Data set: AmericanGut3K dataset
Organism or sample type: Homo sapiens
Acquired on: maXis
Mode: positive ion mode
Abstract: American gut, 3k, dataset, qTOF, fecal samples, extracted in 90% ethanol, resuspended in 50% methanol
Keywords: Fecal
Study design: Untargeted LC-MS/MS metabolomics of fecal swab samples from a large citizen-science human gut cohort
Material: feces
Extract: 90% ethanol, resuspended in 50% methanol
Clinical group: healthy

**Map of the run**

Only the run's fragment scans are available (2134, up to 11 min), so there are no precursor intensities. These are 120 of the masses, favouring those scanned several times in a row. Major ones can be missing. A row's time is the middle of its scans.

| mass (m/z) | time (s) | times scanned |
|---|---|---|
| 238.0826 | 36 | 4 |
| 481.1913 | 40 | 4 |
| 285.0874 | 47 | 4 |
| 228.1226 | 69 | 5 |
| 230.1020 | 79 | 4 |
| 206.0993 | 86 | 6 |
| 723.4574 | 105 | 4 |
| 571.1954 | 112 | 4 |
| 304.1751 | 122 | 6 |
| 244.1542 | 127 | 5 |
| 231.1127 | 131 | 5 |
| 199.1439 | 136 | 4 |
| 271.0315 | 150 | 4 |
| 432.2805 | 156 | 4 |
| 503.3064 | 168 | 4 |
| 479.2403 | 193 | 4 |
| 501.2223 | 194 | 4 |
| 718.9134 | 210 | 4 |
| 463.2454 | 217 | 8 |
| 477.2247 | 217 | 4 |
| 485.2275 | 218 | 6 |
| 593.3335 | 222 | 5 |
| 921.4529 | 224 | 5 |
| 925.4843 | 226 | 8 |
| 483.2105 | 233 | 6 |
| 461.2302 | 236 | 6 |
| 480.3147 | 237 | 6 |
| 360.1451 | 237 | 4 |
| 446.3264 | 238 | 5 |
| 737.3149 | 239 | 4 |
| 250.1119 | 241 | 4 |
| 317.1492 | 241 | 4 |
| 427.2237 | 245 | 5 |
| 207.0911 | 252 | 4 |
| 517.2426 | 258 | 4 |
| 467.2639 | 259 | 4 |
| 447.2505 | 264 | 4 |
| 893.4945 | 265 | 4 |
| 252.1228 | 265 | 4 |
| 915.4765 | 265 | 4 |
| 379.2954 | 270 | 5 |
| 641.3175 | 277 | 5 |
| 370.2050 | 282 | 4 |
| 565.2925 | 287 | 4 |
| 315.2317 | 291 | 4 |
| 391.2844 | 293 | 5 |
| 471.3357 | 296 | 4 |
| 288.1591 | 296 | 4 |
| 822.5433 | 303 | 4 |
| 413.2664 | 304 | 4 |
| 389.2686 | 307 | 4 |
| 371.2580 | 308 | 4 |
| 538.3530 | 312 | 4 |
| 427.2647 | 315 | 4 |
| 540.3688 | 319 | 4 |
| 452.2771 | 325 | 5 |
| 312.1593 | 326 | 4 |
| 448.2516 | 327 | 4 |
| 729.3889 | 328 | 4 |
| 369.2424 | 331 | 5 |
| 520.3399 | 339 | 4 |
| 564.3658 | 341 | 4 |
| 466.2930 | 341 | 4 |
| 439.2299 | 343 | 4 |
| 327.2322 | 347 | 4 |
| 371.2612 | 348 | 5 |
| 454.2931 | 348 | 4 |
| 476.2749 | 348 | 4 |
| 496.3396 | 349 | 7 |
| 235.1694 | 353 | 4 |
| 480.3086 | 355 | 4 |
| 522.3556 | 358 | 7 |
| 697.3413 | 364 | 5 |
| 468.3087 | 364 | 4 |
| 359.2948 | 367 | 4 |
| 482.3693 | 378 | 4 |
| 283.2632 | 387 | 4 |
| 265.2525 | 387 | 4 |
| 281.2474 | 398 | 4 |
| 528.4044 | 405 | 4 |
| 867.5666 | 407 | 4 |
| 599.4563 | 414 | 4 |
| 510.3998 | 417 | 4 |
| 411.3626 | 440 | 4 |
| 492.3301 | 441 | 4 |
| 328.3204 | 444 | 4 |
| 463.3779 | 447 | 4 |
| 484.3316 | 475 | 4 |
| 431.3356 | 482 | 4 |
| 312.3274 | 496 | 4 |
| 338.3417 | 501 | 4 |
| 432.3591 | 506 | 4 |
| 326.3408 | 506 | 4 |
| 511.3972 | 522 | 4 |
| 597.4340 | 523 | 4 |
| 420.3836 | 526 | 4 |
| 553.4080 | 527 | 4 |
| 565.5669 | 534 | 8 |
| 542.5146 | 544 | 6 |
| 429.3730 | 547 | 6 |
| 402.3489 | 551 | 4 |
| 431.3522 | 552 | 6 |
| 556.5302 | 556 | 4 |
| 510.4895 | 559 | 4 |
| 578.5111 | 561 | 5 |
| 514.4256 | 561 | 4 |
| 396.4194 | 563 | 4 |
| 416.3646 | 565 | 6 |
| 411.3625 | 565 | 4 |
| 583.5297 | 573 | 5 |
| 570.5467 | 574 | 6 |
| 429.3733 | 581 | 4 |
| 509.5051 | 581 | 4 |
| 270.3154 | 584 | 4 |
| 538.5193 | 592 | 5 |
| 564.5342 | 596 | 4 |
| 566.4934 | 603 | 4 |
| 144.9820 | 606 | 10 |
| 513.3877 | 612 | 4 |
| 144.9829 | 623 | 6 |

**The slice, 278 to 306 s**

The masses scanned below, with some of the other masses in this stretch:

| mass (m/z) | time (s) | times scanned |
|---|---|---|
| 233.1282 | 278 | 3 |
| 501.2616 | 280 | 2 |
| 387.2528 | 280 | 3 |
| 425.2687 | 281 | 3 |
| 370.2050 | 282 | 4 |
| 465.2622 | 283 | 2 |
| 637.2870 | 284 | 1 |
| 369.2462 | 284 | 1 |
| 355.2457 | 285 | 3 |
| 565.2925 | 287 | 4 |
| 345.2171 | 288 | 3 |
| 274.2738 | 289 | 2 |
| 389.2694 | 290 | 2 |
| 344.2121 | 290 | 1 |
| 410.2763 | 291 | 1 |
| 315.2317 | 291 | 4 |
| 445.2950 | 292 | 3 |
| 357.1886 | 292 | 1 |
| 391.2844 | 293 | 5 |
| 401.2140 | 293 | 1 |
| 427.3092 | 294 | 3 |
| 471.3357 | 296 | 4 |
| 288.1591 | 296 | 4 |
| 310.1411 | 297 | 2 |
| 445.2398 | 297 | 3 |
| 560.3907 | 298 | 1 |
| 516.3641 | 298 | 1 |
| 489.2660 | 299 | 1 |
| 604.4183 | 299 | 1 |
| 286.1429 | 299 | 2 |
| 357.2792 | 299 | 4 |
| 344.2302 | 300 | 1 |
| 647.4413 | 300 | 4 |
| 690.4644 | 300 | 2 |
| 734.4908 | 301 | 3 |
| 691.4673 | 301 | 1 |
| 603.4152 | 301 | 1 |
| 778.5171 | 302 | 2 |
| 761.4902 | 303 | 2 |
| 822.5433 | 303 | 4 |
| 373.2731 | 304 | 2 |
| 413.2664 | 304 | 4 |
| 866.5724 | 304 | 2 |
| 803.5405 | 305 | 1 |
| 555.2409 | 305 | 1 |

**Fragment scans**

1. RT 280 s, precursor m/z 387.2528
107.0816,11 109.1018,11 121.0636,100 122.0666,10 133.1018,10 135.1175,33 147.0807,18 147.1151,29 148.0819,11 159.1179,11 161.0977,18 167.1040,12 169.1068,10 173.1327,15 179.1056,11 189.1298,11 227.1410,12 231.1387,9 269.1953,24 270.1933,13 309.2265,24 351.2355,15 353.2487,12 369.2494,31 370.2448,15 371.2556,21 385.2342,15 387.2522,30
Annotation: Best ion formula, uncertain: C24H35O4+.

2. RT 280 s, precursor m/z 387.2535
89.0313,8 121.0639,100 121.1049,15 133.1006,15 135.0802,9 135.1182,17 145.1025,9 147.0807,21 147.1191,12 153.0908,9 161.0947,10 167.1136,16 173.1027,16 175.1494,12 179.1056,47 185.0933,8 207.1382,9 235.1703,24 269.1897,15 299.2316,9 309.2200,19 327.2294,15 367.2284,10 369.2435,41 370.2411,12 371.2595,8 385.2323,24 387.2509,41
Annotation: Composition C24H35O4+; not identified further. A better scan would help confirm this. (p = 0.97).
Chance of each structure for C24H34O4 [M+H]+: 9% CC12C=CC(=O)C=C1CCC1C2CCC2(C)C(C(CO)CCC(=O)O)CCC12 | 7% 7alpha-Hydroxy-3-oxochola-1,4-dien-24-oic Acid, CC(CCC(=O)O)C1CCC2C3C(O)CC4=CC(=O)C=CC4(C)C3CCC12C | 5% CC(C)OCC(=O)C1CCC2C3CCC4=CC(=O)C=CC4(C)C3C(O)CC12C | 79% other
Assigned peaks: 387.2509 precursor | 309.2200 C22H29O+ | 269.1897 C19H25O+ | 207.1382 C13H19O2+ | 179.1056 C11H15O2+ | 153.0908 C9H13O2+ | 147.0807 C10H11O+ | 135.0802 C9H11O+ | 133.1006 C10H13+ | 121.0639 C8H9O+

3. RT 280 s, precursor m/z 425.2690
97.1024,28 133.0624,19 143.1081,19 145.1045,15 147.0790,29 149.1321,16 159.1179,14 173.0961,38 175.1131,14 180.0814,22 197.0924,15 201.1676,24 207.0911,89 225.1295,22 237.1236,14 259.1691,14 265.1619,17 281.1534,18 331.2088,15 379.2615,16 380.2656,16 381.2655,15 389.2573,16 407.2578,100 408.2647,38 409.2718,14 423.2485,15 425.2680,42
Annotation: Best ion formula, uncertain: C27H37O4+.

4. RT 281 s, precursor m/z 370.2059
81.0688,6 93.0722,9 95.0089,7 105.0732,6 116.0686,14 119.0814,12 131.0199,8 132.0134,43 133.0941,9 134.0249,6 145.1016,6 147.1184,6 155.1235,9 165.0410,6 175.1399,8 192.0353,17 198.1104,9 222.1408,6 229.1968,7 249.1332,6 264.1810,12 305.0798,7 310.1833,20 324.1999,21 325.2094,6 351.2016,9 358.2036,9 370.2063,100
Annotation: Precursor loses CH2O2 to 324.1999, C2H4O2 to 310.1833. Small ions: 119.0814 C4H11N2O2+.

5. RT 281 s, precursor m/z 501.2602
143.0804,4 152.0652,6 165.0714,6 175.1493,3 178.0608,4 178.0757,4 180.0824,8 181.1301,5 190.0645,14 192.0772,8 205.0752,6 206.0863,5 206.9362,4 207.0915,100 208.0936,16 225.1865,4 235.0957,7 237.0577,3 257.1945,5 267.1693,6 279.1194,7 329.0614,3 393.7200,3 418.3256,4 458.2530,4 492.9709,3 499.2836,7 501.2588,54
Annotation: Best ion formula, uncertain: C28H33N6O3+. (p = 0.58).
Chance of each structure for C28H32N6O3 [M+H]+: 10% CCCCc1nc(=O)c(CCC(=O)O)c(CCC)n1Cc1ccc(-c2ccccc2-c2nn[nH]n2)cc1 | 90% other
Assigned peaks: 501.2588 precursor | 279.1194 C11H15N6O3+ | 267.1693 C14H23N2O3+ | 207.0915 C14H11N2+ | 205.0752 C14H9N2+ | 192.0772 C9H10N3O2+ | 190.0645 C14H8N+ | 178.0608 C8H8N3O2+ | 143.0804 C6H11N2O2+

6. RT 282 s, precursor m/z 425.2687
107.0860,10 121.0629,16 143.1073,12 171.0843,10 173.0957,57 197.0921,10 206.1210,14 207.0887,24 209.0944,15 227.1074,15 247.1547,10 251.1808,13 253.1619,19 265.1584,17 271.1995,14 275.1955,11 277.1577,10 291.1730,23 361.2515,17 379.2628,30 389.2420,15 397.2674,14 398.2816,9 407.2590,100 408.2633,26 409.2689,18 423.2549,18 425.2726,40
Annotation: Composition C27H37O4+; not identified further. (p = 0.94).
Assigned peaks: 425.2726 precursor | 407.2590 C27H35O3+ | 379.2628 C26H35O2+ | 361.2515 C26H33O+ | 291.1730 C21H23O+ | 277.1577 C20H21O+ | 265.1584 C19H21O+ | 173.0957 C12H13O+ | 143.1073 C8H15O2+ | 107.0860 C8H11+

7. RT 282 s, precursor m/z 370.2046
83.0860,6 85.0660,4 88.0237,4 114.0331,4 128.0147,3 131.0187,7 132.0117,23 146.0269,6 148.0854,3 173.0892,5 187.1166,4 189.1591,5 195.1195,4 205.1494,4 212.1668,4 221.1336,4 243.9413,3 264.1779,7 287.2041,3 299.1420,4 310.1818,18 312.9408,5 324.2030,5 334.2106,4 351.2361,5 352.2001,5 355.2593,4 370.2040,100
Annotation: Best ion formula, uncertain: C19H32NO4S+.

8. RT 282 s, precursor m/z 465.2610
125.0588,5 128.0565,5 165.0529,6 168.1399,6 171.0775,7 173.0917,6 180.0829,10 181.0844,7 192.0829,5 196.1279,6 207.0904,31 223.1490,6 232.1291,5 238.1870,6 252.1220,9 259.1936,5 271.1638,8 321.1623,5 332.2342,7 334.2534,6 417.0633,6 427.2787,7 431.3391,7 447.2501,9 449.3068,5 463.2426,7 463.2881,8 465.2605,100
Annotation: Best ion formula, uncertain: C27H38NaO5+. Another ion of the same compound would help confirm this.

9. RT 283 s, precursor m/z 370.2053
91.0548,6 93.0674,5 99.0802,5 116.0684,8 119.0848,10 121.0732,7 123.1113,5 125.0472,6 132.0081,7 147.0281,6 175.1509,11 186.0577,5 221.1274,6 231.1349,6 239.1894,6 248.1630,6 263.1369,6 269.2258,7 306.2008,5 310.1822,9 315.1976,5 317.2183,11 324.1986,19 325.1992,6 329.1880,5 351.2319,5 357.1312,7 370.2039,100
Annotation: Best ion formula, uncertain: C19H32NO4S+. A better scan would help confirm this.

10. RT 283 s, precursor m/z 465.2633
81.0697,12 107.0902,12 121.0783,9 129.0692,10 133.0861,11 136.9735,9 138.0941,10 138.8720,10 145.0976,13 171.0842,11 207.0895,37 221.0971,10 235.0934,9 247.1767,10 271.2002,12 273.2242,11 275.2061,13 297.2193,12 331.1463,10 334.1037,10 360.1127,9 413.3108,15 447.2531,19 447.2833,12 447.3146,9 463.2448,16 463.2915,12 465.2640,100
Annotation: Precursor loses H2O to 447.2531. Small ions: 133.0861 C6H13O3+, 129.0692 C10H9+, 81.0697 C6H9+.

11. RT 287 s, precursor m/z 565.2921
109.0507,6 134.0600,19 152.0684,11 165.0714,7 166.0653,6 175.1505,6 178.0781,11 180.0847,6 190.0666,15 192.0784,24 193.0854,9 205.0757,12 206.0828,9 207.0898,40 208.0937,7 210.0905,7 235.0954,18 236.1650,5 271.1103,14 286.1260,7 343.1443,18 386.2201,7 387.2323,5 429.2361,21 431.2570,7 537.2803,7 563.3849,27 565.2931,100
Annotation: Best ion formula, uncertain: C33H37N6O3+. (p = 0.65).
Chance of each structure for C33H36N6O3 [M+H]+: 16% CCCc1nc(C(=O)O)c(C(C)(C)O)n1Cc1ccc(-c2ccccc2-c2nnnn2C(C)(C)c2ccccc2)cc1 | 11% CCCCCc1cn(-c2c(C(=O)O)cccc2C(C)(C)C)c(=O)n1Cc1ccc(-c2ccccc2-c2nn[nH]n2)cc1 | 7% CCCc1nc(C(C)(C)O)c(C(=O)O)n1Cc1ccc(-c2ccccc2-c2nnn(C(C)(C)c3ccccc3)n2)cc1 | 4% CCCc1nc(C(C)(C)O)c(C(=O)O)n1Cc1ccc(-c2ccccc2)c(-c2nnn(C(C)(C)c3ccccc3)n2)c1 | 62% other
Assigned peaks: 565.2931 precursor | 431.2570 C29H35O3+ | 387.2323 C27H31O2+ | 343.1443 C22H19N2O2+ | 271.1103 C20H15O+ | 236.1650 C14H22NO2+ | 235.0954 C11H13N3O3+• | 210.0905 C14H12NO+ | 206.0828 C14H10N2+• | 205.0757 C14H9N2+ | 193.0854 C11H13O3+ | 192.0784 C11H12O3+• | 178.0781 C14H10+• | 166.0653 C12H8N+ | 152.0684 C6H8N4O+• | 134.0600 C8H8NO+ | 109.0507 C4H5N4+

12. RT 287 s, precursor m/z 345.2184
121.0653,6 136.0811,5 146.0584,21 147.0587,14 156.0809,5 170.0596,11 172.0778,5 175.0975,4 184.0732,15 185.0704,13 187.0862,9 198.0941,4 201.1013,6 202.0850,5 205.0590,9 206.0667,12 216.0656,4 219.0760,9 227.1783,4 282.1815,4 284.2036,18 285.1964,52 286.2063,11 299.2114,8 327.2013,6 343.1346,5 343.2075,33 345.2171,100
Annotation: Best ion formula, uncertain: C20H29N2O3+. A better scan would help confirm this.

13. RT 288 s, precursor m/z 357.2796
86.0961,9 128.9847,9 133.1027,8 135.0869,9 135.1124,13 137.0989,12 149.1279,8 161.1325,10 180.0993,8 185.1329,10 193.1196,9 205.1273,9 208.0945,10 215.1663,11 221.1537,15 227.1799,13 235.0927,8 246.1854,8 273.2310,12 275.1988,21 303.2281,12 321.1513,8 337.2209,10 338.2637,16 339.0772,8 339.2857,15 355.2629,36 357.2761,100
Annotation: Small ions: 161.1325 C12H17+, 149.1279 C6H17N2O2+, 135.1124 C5H15N2O2+, 86.0961 C5H12N+.

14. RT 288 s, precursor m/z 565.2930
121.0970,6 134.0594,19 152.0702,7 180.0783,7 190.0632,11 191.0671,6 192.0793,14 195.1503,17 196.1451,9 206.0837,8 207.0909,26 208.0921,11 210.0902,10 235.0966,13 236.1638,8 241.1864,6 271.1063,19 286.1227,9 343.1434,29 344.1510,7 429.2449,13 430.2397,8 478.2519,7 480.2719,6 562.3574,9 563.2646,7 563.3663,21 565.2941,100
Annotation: Precursor loses C12H20O10 to 241.1864. Small ions: 152.0702 C8H10NO2+, 121.0970 C4H13N2O2+.

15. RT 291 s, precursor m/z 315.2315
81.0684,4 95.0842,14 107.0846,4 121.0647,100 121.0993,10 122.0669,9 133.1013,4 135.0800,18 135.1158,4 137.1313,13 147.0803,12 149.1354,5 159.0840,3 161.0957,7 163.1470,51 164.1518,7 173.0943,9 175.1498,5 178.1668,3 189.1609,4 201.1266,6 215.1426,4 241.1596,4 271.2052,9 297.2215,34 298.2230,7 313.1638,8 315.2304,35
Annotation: C21H31O2+; most likely C21H30O2 as [M+H]+. No structure assigned. (p = 0.98).
Chance of each structure for C21H30O2 [M+H]+: 11% CC(O)C1CCC2C3CCC4=CC(=O)C=CC4(C)C3CCC12C (in silico) | 6% CCC1(O)CCC2C3CCC4=CC(=O)C=CC4(C)C3CCC21C | 83% other
Assigned peaks: 315.2304 precursor | 297.2215 C21H29O+ | 271.2052 C19H27O+ | 201.1266 C14H17O+ | 163.1470 C12H19+ | 161.0957 C11H13O+ | 147.0803 C10H11O+ | 137.1313 C10H17+ | 135.0800 C9H11O+ | 121.0647 C8H9O+

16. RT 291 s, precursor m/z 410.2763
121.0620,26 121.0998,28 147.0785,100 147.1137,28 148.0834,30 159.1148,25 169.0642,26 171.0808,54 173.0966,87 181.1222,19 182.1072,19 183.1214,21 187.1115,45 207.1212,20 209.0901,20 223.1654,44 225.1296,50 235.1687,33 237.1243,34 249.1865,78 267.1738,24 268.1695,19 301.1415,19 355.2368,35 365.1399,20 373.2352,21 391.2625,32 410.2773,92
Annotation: No annotation.

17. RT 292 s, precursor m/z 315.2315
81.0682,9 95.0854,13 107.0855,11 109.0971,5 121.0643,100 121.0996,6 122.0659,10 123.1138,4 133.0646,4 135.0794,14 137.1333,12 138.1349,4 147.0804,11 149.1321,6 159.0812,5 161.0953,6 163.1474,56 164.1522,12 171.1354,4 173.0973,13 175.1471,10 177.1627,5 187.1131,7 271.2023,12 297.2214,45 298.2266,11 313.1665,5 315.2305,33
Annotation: C21H31O2+; most likely C21H30O2 as [M+H]+. No structure assigned. (p = 0.99).
Chance of each structure for C21H30O2 [M+H]+: 11% CC(O)C1CCC2C3CCC4=CC(=O)C=CC4(C)C3CCC12C (in silico) | 6% CCC1(O)CCC2C3CCC4=CC(=O)C=CC4(C)C3CCC21C | 83% other
Assigned peaks: 315.2305 precursor | 297.2214 C21H29O+ | 177.1627 C13H21+ | 175.1471 C13H19+ | 163.1474 C12H19+ | 161.0953 C11H13O+ | 149.1321 C11H17+ | 147.0804 C10H11O+ | 135.0794 C9H11O+ | 133.0646 C9H9O+ | 121.0643 C8H9O+ | 107.0855 C8H11+ | 95.0854 C7H11+

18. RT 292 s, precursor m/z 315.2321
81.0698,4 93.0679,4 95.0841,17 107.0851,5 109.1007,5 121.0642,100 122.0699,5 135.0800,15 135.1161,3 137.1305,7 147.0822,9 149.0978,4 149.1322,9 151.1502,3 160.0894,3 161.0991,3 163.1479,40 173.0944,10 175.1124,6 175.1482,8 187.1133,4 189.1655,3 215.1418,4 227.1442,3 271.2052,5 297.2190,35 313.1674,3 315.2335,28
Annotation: C21H31O2+; most likely C21H30O2 as [M+H]+. No structure assigned. (p = 0.97).
Chance of each structure for C21H30O2 [M+H]+: 11% CC(O)C1CCC2C3CCC4=CC(=O)C=CC4(C)C3CCC12C (in silico) | 6% CCC1(O)CCC2C3CCC4=CC(=O)C=CC4(C)C3CCC21C | 83% other
Assigned peaks: 315.2335 precursor | 271.2052 C19H27O+ | 175.1482 C13H19+ | 163.1479 C12H19+ | 149.1322 C11H17+ | 135.0800 C9H11O+ | 121.0642 C8H9O+ | 109.1007 C8H13+ | 107.0851 C8H11+

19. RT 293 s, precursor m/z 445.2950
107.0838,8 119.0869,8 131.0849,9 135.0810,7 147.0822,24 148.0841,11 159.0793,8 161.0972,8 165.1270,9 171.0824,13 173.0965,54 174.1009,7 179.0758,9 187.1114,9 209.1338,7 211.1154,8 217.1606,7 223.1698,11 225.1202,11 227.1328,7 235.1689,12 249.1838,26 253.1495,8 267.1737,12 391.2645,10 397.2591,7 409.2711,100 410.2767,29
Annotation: C27H41O5+; most likely C27H40O5 as [M+H]+. No structure assigned. (p = 0.92).
Assigned peaks: 409.2711 C27H37O3+ | 267.1737 C19H23O+ | 249.1838 C16H25O2+ | 235.1689 C15H23O2+ | 223.1698 C14H23O2+ | 187.1114 C13H15O+ | 173.0965 C12H13O+ | 165.1270 C11H17O+ | 159.0793 C11H11O+ | 135.0810 C9H11O+ | 131.0849 C10H11+

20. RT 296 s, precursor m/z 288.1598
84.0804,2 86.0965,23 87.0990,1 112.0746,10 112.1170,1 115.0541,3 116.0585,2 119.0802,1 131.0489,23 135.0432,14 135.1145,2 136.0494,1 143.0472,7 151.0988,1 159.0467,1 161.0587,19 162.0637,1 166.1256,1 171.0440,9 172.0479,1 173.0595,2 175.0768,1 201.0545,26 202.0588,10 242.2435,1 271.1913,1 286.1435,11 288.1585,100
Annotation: C17H22NO3+; most likely C17H21NO3 as [M+H]+. No structure assigned. (p = 0.98).
Chance of each structure for C17H21NO3 [M+H]+: 15% 5-(1,3-benzodioxol-5-yl)-1-piperidin-1-ylpent-4-en-1-one, O=C(CCC=Cc1ccc2c(c1)OCO2)N1CCCCC1 (in silico) | 85% other
Assigned peaks: 288.1585 precursor | 201.0545 C12H9O3+ | 173.0595 C11H9O2+ | 171.0440 C11H7O2+ | 161.0587 C10H9O2+ | 135.0432 C8H7O2+ | 131.0489 C9H7O+ | 115.0541 C9H7+ | 112.0746 C6H10NO+ | 86.0965 C5H12N+ | 84.0804 C5H10N+

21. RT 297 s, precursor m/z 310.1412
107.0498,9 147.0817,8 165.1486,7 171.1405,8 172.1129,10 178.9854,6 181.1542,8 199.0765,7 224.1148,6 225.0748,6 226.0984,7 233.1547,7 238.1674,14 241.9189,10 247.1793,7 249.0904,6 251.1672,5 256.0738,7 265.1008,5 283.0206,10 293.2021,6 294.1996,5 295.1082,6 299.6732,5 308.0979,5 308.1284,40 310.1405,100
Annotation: Comes out with scan 20, and together they fit one molecule, C17H21NO3, as [M+H]+ there and [M+Na]+ here. So this ion is probably C17H21NNaO3+.

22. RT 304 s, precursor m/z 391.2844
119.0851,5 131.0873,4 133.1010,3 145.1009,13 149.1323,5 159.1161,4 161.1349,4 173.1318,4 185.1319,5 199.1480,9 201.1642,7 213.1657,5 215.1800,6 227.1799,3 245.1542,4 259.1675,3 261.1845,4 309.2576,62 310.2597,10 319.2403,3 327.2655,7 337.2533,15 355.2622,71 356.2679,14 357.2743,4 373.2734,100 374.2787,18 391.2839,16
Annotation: Formula C24H38O4, ion [M+H]+. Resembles 12-Ketolithocholic acid (CC(CCC(=O)O)C1CCC2C3CCC4CC(O)CCC4(C)C3CC(=O)C12C) but not peak for peak; possibly an isomer.
Assigned peaks: 391.2839 precursor | 373.2734 C24H37O3+ | 355.2622 C24H35O2+ | 337.2533 C24H33O+ | 319.2403 C24H31+ | 309.2576 C23H33+ | 261.1845 C17H25O2+ | 259.1675 C17H23O2+ | 245.1542 C16H21O2+ | 227.1799 C17H23+ | 201.1642 C15H21+ | 199.1480 C15H19+ | 149.1323 C11H17+ | 145.1009 C11H13+

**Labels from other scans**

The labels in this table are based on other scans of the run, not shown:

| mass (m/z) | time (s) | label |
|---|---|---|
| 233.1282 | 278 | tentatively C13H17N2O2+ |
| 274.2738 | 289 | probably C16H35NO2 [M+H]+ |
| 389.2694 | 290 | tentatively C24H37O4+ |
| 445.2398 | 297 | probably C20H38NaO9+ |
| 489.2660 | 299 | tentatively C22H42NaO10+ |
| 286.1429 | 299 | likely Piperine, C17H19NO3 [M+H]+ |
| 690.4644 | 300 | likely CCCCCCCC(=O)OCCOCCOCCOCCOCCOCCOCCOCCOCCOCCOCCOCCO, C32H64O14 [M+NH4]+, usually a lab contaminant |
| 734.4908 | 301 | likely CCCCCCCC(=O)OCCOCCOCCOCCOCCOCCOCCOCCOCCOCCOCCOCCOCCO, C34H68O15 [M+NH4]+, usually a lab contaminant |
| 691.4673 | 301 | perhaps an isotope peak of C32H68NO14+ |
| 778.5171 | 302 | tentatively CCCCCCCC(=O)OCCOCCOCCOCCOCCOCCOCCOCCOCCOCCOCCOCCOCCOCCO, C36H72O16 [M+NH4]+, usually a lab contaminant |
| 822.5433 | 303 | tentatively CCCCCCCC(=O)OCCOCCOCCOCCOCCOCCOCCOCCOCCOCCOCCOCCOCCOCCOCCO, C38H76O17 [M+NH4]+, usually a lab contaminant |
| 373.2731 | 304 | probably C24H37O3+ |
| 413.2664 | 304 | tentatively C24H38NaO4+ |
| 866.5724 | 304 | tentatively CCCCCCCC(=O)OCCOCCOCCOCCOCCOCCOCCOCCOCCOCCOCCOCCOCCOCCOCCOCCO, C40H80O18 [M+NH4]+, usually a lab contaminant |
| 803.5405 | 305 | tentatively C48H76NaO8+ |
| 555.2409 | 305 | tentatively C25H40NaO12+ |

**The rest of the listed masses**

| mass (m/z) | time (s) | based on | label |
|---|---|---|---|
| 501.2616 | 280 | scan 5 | tentatively C28H33N6O3+ |
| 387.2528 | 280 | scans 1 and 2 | tentatively C24H35O4+ |
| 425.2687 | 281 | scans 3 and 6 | tentatively C27H37O4+ |
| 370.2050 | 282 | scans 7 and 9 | tentatively C19H32NO4S+ |
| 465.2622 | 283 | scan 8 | tentatively C27H38NaO5+ |
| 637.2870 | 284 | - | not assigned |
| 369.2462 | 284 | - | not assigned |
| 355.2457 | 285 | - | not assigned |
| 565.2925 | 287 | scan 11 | tentatively C33H37N6O3+ |
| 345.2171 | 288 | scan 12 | tentatively C20H29N2O3+ |
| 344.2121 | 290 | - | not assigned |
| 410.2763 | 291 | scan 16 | not assigned |
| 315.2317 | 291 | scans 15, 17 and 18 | probably C21H30O2 [M+H]+ |
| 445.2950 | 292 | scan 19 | probably C27H40O5 [M+H]+ |
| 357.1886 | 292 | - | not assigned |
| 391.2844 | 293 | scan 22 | tentatively 12-Ketolithocholic acid or an isomer, C24H38O4 [M+H]+ |
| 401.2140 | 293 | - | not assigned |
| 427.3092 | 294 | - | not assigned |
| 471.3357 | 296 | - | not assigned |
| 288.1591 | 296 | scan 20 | probably C17H21NO3 [M+H]+ |
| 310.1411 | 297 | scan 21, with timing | probably [M+Na]+ of the molecule that gives 288.1591 (C17H21NO3) |
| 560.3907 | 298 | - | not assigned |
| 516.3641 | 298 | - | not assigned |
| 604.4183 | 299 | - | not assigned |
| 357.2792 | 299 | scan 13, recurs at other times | not assigned (perhaps background, or a peak's tail) |
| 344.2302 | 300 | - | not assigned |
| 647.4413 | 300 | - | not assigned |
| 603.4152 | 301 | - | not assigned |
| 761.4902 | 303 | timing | probably [M+H]+ of the molecule that gives 778.5171 (C36H72O16), usually a lab contaminant |

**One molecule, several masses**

- At 296 s, 2 masses probably come from one molecule, C17H21NO3: 288.1591 [M+H]+ and 310.1411 [M+Na]+.
- At 302 s, 2 masses probably come from one molecule, tentatively CCCCCCCC(=O)OCCOCCOCCOCCOCCOCCOCCOCCOCCOCCOCCOCCOCCOCCO (C36H72O16), usually a lab contaminant: 778.5171 [M+NH4]+ and 761.4902 [M+H]+.